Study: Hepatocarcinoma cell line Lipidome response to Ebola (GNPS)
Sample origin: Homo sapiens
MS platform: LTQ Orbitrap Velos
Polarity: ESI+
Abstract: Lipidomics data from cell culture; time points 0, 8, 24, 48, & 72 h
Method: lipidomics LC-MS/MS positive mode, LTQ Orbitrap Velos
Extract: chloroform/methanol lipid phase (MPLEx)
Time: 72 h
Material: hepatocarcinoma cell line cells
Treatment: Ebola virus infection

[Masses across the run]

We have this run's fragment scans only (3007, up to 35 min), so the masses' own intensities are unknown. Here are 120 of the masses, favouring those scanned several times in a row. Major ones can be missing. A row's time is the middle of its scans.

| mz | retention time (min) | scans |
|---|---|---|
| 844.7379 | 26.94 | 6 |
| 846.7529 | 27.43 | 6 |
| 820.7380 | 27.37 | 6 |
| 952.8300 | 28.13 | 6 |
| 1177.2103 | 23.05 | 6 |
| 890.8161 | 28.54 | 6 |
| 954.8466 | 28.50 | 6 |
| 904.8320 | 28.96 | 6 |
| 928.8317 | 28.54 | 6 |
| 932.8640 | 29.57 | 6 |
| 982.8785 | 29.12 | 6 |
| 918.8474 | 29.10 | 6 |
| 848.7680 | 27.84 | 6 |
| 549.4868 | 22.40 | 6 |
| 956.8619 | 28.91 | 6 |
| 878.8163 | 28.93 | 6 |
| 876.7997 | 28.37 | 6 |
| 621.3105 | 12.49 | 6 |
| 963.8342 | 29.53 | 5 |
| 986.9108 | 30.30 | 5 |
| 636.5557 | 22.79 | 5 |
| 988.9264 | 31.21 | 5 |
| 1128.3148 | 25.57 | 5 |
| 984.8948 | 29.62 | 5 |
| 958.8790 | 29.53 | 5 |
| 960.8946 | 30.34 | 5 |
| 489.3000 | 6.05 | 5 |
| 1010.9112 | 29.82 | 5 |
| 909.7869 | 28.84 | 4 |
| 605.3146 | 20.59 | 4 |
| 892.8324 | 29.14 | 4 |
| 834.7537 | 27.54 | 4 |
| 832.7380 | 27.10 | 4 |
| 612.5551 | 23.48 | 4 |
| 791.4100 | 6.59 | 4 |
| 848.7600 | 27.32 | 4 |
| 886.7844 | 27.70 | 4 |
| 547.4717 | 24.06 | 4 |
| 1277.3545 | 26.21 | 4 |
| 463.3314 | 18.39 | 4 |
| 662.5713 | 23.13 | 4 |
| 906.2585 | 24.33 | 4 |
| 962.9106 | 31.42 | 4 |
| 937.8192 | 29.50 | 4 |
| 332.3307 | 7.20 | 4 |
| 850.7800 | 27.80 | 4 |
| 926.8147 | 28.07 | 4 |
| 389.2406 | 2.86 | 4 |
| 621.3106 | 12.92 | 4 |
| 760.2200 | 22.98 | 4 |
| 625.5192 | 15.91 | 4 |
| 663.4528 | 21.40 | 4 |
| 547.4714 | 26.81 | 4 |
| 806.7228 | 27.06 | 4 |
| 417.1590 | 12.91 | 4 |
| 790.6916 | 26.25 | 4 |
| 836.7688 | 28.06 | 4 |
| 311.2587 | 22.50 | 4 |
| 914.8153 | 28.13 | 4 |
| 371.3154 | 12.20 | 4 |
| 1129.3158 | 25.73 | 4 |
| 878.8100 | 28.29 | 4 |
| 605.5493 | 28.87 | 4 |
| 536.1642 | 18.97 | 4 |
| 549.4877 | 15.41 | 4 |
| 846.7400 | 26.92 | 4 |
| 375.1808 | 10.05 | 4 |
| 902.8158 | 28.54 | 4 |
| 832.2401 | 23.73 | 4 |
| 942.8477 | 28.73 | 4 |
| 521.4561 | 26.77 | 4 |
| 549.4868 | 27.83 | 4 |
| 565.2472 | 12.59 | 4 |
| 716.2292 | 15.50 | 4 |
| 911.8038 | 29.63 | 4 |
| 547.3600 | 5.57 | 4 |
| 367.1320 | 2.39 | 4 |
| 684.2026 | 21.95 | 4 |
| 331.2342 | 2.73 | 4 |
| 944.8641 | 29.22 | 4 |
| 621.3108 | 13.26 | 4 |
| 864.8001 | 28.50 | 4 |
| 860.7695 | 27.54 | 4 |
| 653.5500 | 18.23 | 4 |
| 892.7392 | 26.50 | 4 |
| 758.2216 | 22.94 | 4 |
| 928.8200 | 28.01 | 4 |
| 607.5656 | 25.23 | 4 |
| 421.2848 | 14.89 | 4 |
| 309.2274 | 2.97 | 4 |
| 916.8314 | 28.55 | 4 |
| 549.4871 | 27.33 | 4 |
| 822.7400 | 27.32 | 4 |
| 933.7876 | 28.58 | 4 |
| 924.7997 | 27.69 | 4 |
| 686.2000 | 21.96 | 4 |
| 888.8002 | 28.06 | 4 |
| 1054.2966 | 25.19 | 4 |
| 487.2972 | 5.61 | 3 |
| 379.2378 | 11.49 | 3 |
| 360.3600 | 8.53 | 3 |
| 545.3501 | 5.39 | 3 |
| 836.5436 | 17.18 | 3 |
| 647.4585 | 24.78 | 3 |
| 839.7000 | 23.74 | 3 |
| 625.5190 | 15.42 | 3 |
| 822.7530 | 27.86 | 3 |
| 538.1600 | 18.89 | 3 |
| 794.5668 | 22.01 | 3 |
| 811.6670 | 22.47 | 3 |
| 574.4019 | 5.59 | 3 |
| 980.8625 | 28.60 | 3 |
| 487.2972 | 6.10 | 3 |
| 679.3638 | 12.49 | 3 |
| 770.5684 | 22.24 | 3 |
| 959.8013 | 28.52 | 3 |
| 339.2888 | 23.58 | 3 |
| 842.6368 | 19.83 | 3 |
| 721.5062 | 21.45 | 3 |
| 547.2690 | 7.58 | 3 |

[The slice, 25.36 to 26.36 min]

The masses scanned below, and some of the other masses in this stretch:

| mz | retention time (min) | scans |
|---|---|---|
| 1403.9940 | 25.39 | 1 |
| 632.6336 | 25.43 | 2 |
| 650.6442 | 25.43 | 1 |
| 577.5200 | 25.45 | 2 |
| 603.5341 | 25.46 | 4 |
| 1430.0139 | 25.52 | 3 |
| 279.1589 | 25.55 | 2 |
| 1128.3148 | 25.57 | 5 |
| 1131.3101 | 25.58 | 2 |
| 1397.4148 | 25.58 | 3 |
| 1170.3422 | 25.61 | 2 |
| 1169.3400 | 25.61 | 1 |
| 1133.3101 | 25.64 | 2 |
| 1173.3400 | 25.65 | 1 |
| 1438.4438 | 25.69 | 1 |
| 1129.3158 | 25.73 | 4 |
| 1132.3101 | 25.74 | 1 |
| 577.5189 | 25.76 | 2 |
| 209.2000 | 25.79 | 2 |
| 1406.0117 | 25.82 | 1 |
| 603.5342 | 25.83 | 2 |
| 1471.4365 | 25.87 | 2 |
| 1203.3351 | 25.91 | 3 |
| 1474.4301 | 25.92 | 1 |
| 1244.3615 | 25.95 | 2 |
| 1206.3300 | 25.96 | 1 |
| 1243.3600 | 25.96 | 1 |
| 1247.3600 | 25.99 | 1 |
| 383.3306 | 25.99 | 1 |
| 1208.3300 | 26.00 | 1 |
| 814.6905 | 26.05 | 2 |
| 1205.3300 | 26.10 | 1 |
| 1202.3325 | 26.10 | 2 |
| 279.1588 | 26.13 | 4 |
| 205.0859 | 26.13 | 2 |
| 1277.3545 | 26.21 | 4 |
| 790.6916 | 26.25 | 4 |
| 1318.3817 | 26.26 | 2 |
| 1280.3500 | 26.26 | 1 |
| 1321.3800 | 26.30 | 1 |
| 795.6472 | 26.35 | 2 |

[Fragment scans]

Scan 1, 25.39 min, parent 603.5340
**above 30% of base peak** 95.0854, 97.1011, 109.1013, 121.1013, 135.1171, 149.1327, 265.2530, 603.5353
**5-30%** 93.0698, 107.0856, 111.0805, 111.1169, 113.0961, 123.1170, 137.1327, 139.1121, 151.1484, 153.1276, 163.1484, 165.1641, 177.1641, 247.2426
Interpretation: Ion C39H71O4+, likely [M+H-H2O]+ of C39H72O5; structure open. Confidence 0.96. Class: Glycerolipids.
Peak assignments:
93.0698: C7H9+
95.0854: C7H11+
97.1011: C7H13+
107.0856: C8H11+
109.1013: C8H13+
111.0805: C7H11O+
111.1169: C8H15+
113.0961: C7H13O+
121.1013: C9H13+
123.1170: C9H15+
135.1171: C10H15+
137.1327: C10H17+
139.1121: C9H15O+
149.1327: C11H17+
151.1484: C11H19+
153.1276: C10H17O+
163.1484: C12H19+
165.1641: C12H21+
177.1641: C13H21+
247.2426: C18H31+
265.2530: C18H33O+
603.5353: C39H71O4+ precursor

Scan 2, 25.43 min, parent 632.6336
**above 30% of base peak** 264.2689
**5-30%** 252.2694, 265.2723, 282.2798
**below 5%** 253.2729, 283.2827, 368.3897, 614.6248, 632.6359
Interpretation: Ion formula C42H82NO2+; adduct and structure open. Confidence 1.00. Class: Sphingolipids.
Peak assignments:
252.2694: C17H34N+
264.2689: C18H34N+
282.2798: C18H36NO+
632.6359: C42H82NO2+ precursor

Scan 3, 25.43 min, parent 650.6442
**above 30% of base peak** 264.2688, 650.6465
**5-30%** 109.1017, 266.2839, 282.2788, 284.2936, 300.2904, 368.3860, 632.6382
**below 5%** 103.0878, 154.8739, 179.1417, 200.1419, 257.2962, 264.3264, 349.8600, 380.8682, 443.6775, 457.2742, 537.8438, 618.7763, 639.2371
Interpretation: Fragments are those of a ceramide. Mass fits Cer 18:1;O2/24:0, C42H83NO3, as [M+H]+. Double-bond positions are not determined.
Peak assignments:
109.1017: C8H13+
264.2688: C18H34N+
266.2839: C18H36N+
282.2788: C18H36NO+
300.2904: C18H38NO2+
650.6465: C42H84NO3+ precursor

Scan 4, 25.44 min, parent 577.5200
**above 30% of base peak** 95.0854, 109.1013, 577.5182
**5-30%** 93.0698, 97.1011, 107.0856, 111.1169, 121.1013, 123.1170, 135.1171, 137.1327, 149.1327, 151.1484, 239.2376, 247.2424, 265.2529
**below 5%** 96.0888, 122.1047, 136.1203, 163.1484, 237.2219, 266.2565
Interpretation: Ion formula C37H69O4+; adduct and structure open. Confidence 1.00. Class: Glycerolipids.
Peak assignments:
93.0698: C7H9+
95.0854: C7H11+
97.1011: C7H13+
107.0856: C8H11+
109.1013: C8H13+
111.1169: C8H15+
121.1013: C9H13+
123.1170: C9H15+
135.1171: C10H15+
137.1327: C10H17+
149.1327: C11H17+
151.1484: C11H19+
163.1484: C12H19+
237.2219: C16H29O+
239.2376: C16H31O+
247.2424: C18H31+
265.2529: C18H33O+
577.5182: C37H69O4+ precursor

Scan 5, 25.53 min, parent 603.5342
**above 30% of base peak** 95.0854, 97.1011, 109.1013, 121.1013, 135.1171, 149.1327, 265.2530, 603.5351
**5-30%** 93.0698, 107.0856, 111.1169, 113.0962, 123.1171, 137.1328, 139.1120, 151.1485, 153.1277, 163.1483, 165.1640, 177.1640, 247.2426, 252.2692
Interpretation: Ion C39H71O4+, likely [M+H-H2O]+ of C39H72O5; structure open. Confidence 0.96.
Peak assignments:
93.0698: C7H9+
95.0854: C7H11+
97.1011: C7H13+
107.0856: C8H11+
109.1013: C8H13+
111.1169: C8H15+
113.0962: C7H13O+
121.1013: C9H13+
123.1171: C9H15+
135.1171: C10H15+
137.1328: C10H17+
139.1120: C9H15O+
149.1327: C11H17+
151.1485: C11H19+
153.1277: C10H17O+
163.1483: C12H19+
165.1640: C12H21+
177.1640: C13H21+
247.2426: C18H31+
265.2530: C18H33O+
603.5351: C39H71O4+ precursor

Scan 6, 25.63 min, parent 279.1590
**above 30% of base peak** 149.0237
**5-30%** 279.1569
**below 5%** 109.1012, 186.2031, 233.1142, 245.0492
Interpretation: Ion C16H23O4+, likely [M+H]+ of C16H22O4; structure open. Confidence 0.82.
Peak assignments:
109.1012: C8H13+
149.0237: C8H5O3+
279.1569: C16H23O4+ precursor
Candidates for C16H22O4 [M+H]+, with the chance of each:
Dibutyl phthalate, CCCCOC(=O)c1ccccc1C(=O)OCCCC: 0.32
Diisobutyl phthalate, CC(C)COC(=O)c1ccccc1C(=O)OCC(C)C: 0.10
Octyl hydrogen phthalate, CCCCCCCCOC(=O)c1ccccc1C(=O)O: 0.07
Butyl isobutyl phthalate, CCCCOC(=O)c1ccccc1C(=O)OCC(C)C: 0.03
none of these: 0.48

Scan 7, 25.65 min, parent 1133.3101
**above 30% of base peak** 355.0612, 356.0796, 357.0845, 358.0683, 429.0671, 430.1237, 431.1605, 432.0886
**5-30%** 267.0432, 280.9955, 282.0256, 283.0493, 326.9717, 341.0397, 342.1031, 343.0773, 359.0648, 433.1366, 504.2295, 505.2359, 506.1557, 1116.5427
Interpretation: Likely siloxane background ion. A better scan would help confirm this. Confidence 0.93.

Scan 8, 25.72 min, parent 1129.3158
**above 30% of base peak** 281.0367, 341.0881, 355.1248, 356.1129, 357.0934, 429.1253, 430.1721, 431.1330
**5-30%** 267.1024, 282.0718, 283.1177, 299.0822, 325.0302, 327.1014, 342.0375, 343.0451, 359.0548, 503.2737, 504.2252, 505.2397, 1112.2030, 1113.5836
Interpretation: Likely siloxane background ion. A better scan would help confirm this. Confidence 0.93.

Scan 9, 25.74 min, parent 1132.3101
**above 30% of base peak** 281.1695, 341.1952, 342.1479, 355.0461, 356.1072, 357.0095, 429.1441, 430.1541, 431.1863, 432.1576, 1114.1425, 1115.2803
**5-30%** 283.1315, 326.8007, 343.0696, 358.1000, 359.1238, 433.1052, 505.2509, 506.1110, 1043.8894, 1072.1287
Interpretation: Likely siloxane background ion. A better scan would help confirm this. Confidence 0.92.

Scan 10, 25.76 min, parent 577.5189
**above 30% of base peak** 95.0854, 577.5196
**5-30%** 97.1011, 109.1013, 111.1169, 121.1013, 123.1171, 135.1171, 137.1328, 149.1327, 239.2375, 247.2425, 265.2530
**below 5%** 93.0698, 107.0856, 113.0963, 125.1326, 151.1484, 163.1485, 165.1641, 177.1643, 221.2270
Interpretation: Ion formula C37H69O4+; adduct and structure open. Confidence 1.00. Class: Glycerolipids.
Peak assignments:
93.0698: C7H9+
95.0854: C7H11+
97.1011: C7H13+
107.0856: C8H11+
109.1013: C8H13+
111.1169: C8H15+
113.0963: C7H13O+
121.1013: C9H13+
123.1171: C9H15+
125.1326: C9H17+
135.1171: C10H15+
137.1328: C10H17+
149.1327: C11H17+
151.1484: C11H19+
163.1485: C12H19+
165.1641: C12H21+
177.1643: C13H21+
221.2270: C16H29+
239.2375: C16H31O+
247.2425: C18H31+
265.2530: C18H33O+
577.5196: C37H69O4+ precursor

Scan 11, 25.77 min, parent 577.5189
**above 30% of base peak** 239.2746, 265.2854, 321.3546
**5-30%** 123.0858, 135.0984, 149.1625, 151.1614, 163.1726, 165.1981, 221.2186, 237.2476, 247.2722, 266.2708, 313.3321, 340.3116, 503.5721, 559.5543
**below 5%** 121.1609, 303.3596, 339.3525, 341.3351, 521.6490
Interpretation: Ion formula probably C37H69O4+. A better scan would help confirm this.

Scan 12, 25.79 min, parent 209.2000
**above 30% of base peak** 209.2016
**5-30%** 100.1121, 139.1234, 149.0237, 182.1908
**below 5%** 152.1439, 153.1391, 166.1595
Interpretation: Ion C13H25N2+, likely [M+H]+ of C13H24N2; structure open. Confidence 0.81.
Peak assignments:
100.1121: C6H14N+
139.1234: C8H15N2+ (loss of C5H10)
153.1391: C9H17N2+ (loss of C4H8)
166.1595: C11H20N+ (loss of C2H5N)
182.1908: C12H24N+ (loss of HCN)
209.2016: C13H25N2+ precursor

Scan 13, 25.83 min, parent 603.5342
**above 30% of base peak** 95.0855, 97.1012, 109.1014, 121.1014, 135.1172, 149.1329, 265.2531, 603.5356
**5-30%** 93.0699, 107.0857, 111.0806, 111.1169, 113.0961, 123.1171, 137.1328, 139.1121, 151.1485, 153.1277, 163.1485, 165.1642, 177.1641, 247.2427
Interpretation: Ion C39H71O4+, likely [M+H-H2O]+ of C39H72O5; structure open. Confidence 0.96.
Peak assignments:
93.0699: C7H9+
95.0855: C7H11+
97.1012: C7H13+
107.0857: C8H11+
109.1014: C8H13+
111.0806: C7H11O+
111.1169: C8H15+
113.0961: C7H13O+
121.1014: C9H13+
123.1171: C9H15+
135.1172: C10H15+
137.1328: C10H17+
139.1121: C9H15O+
149.1329: C11H17+
151.1485: C11H19+
153.1277: C10H17O+
163.1485: C12H19+
165.1642: C12H21+
177.1641: C13H21+
247.2427: C18H31+
265.2531: C18H33O+
603.5356: C39H71O4+ precursor

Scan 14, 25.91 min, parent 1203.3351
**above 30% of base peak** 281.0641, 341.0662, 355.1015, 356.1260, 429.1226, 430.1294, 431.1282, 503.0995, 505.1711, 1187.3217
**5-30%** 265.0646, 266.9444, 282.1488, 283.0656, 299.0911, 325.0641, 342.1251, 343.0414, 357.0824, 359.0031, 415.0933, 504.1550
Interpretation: Likely siloxane background ion. A better scan would help confirm this. Confidence 0.93.

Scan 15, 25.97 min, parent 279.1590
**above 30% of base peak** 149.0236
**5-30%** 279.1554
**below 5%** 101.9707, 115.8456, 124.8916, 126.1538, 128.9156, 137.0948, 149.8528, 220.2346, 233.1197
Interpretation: Ion C16H23O4+, likely [M+H]+ of C16H22O4; structure open. Confidence 0.96. Class: Benzene and substituted derivatives.
Peak assignments:
149.0236: C8H5O3+
Candidates for C16H22O4 [M+H]+, with the chance of each:
Dibutyl phthalate, CCCCOC(=O)c1ccccc1C(=O)OCCCC: 0.46
Diisobutyl phthalate, CC(C)COC(=O)c1ccccc1C(=O)OCC(C)C: 0.07
Octyl hydrogen phthalate, CCCCCCCCOC(=O)c1ccccc1C(=O)O: 0.05
none of these: 0.42

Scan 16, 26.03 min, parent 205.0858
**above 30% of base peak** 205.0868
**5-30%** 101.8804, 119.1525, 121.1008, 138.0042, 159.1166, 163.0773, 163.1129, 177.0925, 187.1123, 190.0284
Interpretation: Ion formula probably C12H13O3+. A better scan would help confirm this.

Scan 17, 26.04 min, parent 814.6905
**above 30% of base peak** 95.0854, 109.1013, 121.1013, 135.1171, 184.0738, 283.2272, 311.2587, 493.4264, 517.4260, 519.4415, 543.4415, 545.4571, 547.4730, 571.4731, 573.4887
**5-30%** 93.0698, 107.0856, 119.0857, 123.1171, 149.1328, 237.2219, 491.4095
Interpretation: [M+NH4]+ of TG 48:5, C51H88O6 (rule-based lipid annotation).
Peak assignments:
93.0698: C7H9+
95.0854: C7H11+
107.0856: C8H11+
109.1013: C8H13+
119.0857: C9H11+
121.1013: C9H13+
123.1171: C9H15+
135.1171: C10H15+
149.1328: C11H17+
237.2219: C16H29O+
283.2272: C17H31O3+
311.2587: C19H35O3+
491.4095: C31H55O4+
493.4264: C31H57O4+
517.4260: C33H57O4+
519.4415: C33H59O4+
543.4415: C35H59O4+
545.4571: C35H61O4+
547.4730: C35H63O4+
571.4731: C37H63O4+
573.4887: C37H65O4+

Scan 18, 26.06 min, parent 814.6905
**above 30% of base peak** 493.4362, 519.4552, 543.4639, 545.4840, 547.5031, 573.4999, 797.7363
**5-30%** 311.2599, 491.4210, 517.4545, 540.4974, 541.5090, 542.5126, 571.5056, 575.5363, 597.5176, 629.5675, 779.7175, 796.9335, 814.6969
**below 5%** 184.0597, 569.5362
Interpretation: Ion formula probably C51H92NO6+.

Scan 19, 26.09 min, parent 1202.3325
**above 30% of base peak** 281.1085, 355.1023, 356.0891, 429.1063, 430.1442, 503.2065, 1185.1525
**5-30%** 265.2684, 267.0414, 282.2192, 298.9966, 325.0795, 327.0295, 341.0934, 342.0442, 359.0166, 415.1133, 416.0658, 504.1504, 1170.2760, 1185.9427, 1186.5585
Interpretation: Likely siloxane background ion. A better scan would help confirm this. Confidence 0.93.

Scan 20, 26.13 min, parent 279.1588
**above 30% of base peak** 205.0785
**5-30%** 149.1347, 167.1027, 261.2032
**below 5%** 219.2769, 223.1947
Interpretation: Ion formula C16H23O4+; adduct and structure open. A better scan would help confirm this. Some main peaks are unassigned, so the spectrum may be mixed.

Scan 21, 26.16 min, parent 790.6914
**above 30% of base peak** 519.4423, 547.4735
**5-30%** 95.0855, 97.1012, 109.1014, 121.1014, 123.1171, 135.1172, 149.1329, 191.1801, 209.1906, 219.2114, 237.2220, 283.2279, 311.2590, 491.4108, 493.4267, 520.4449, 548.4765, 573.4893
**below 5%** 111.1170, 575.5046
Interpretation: Lipid: TG 46:3 (C49H88O6, [M+NH4]+).
Peak assignments:
95.0855: C7H11+
97.1012: C7H13+
109.1014: C8H13+
111.1170: C8H15+
121.1014: C9H13+
123.1171: C9H15+
135.1172: C10H15+
149.1329: C11H17+
191.1801: C14H23+
209.1906: C14H25O+
219.2114: C16H27+
237.2220: C16H29O+
283.2279: C17H31O3+
311.2590: C19H35O3+
491.4108: C31H55O4+
493.4267: C31H57O4+
519.4423: C33H59O4+
547.4735: C35H63O4+
573.4893: C37H65O4+
575.5046: C37H67O4+

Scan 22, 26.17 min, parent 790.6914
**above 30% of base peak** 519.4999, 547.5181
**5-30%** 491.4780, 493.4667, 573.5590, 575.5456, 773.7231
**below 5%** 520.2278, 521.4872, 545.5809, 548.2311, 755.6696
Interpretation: Ion formula probably C49H92NO6+. A better scan would help confirm this.

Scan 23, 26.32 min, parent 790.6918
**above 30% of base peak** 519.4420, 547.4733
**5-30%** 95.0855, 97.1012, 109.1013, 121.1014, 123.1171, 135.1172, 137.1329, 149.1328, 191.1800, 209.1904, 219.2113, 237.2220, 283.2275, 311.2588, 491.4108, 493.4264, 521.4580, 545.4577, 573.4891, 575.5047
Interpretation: triacylglycerol; TG 46:3; C49H88O6; [M+NH4]+.
Peak assignments:
95.0855: C7H11+
97.1012: C7H13+
109.1013: C8H13+
121.1014: C9H13+
123.1171: C9H15+
135.1172: C10H15+
137.1329: C10H17+
149.1328: C11H17+
191.1800: C14H23+
209.1904: C14H25O+
219.2113: C16H27+
237.2220: C16H29O+
283.2275: C17H31O3+
311.2588: C19H35O3+
491.4108: C31H55O4+
493.4264: C31H57O4+
519.4420: C33H59O4+
521.4580: C33H61O4+
545.4577: C35H61O4+
547.4733: C35H63O4+
573.4891: C37H65O4+
575.5047: C37H67O4+

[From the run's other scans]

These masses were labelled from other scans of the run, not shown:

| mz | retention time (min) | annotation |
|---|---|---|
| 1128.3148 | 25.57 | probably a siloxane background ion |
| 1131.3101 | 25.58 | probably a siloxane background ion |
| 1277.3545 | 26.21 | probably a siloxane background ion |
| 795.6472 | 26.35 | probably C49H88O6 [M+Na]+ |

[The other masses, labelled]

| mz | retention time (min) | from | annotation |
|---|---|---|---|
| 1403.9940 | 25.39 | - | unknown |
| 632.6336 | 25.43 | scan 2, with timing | probably [M+H-H2O]+ of the molecule that gives 650.6442 (Cer 18:1;O2/24:0) |
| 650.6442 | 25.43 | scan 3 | Cer 18:1;O2/24:0, C42H83NO3 [M+H]+ |
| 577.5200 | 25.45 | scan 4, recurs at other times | C37H69O4+ (perhaps background, or a peak's tail) |
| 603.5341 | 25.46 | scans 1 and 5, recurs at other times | probably C39H72O5 [M+H-H2O]+ (perhaps background, or a peak's tail) |
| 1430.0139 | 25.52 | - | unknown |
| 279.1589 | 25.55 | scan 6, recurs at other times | probably C16H22O4 [M+H]+ (perhaps background, or a peak's tail) |
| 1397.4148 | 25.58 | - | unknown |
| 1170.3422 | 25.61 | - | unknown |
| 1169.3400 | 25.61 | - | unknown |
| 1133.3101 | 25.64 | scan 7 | probably a siloxane background ion |
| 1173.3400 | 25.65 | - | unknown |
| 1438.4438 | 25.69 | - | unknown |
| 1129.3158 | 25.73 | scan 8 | probably a siloxane background ion |
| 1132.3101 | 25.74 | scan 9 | probably a siloxane background ion |
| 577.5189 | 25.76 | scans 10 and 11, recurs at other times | C37H69O4+ (perhaps background, or a peak's tail) |
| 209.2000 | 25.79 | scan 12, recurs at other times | probably C13H24N2 [M+H]+ (perhaps background, or a peak's tail) |
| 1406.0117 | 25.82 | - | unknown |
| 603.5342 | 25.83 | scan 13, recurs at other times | probably C39H72O5 [M+H-H2O]+ (perhaps background, or a peak's tail) |
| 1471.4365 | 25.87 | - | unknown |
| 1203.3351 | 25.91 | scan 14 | probably a siloxane background ion |
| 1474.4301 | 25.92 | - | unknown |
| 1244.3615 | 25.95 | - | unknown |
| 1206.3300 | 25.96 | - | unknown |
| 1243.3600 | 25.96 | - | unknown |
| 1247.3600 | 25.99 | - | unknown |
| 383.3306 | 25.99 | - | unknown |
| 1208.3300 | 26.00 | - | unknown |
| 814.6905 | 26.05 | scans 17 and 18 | TG 48:5, C51H88O6 [M+NH4]+ |
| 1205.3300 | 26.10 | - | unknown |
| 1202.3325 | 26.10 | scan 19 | probably a siloxane background ion |
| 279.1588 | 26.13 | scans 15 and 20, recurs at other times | probably C16H22O4 [M+H]+ (perhaps background, or a peak's tail) |
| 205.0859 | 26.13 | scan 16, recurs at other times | tentatively C12H13O3+ (perhaps background, or a peak's tail) |
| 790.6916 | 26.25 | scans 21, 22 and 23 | TG 46:3, C49H88O6 [M+NH4]+ |
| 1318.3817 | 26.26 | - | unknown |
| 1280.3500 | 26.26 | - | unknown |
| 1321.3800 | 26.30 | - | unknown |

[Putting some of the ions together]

- At 25.43 min, 2 masses probably come from one molecule, Cer 18:1;O2/24:0 (C42H83NO3): 650.6442 [M+H]+ and 632.6336 [M+H-H2O]+.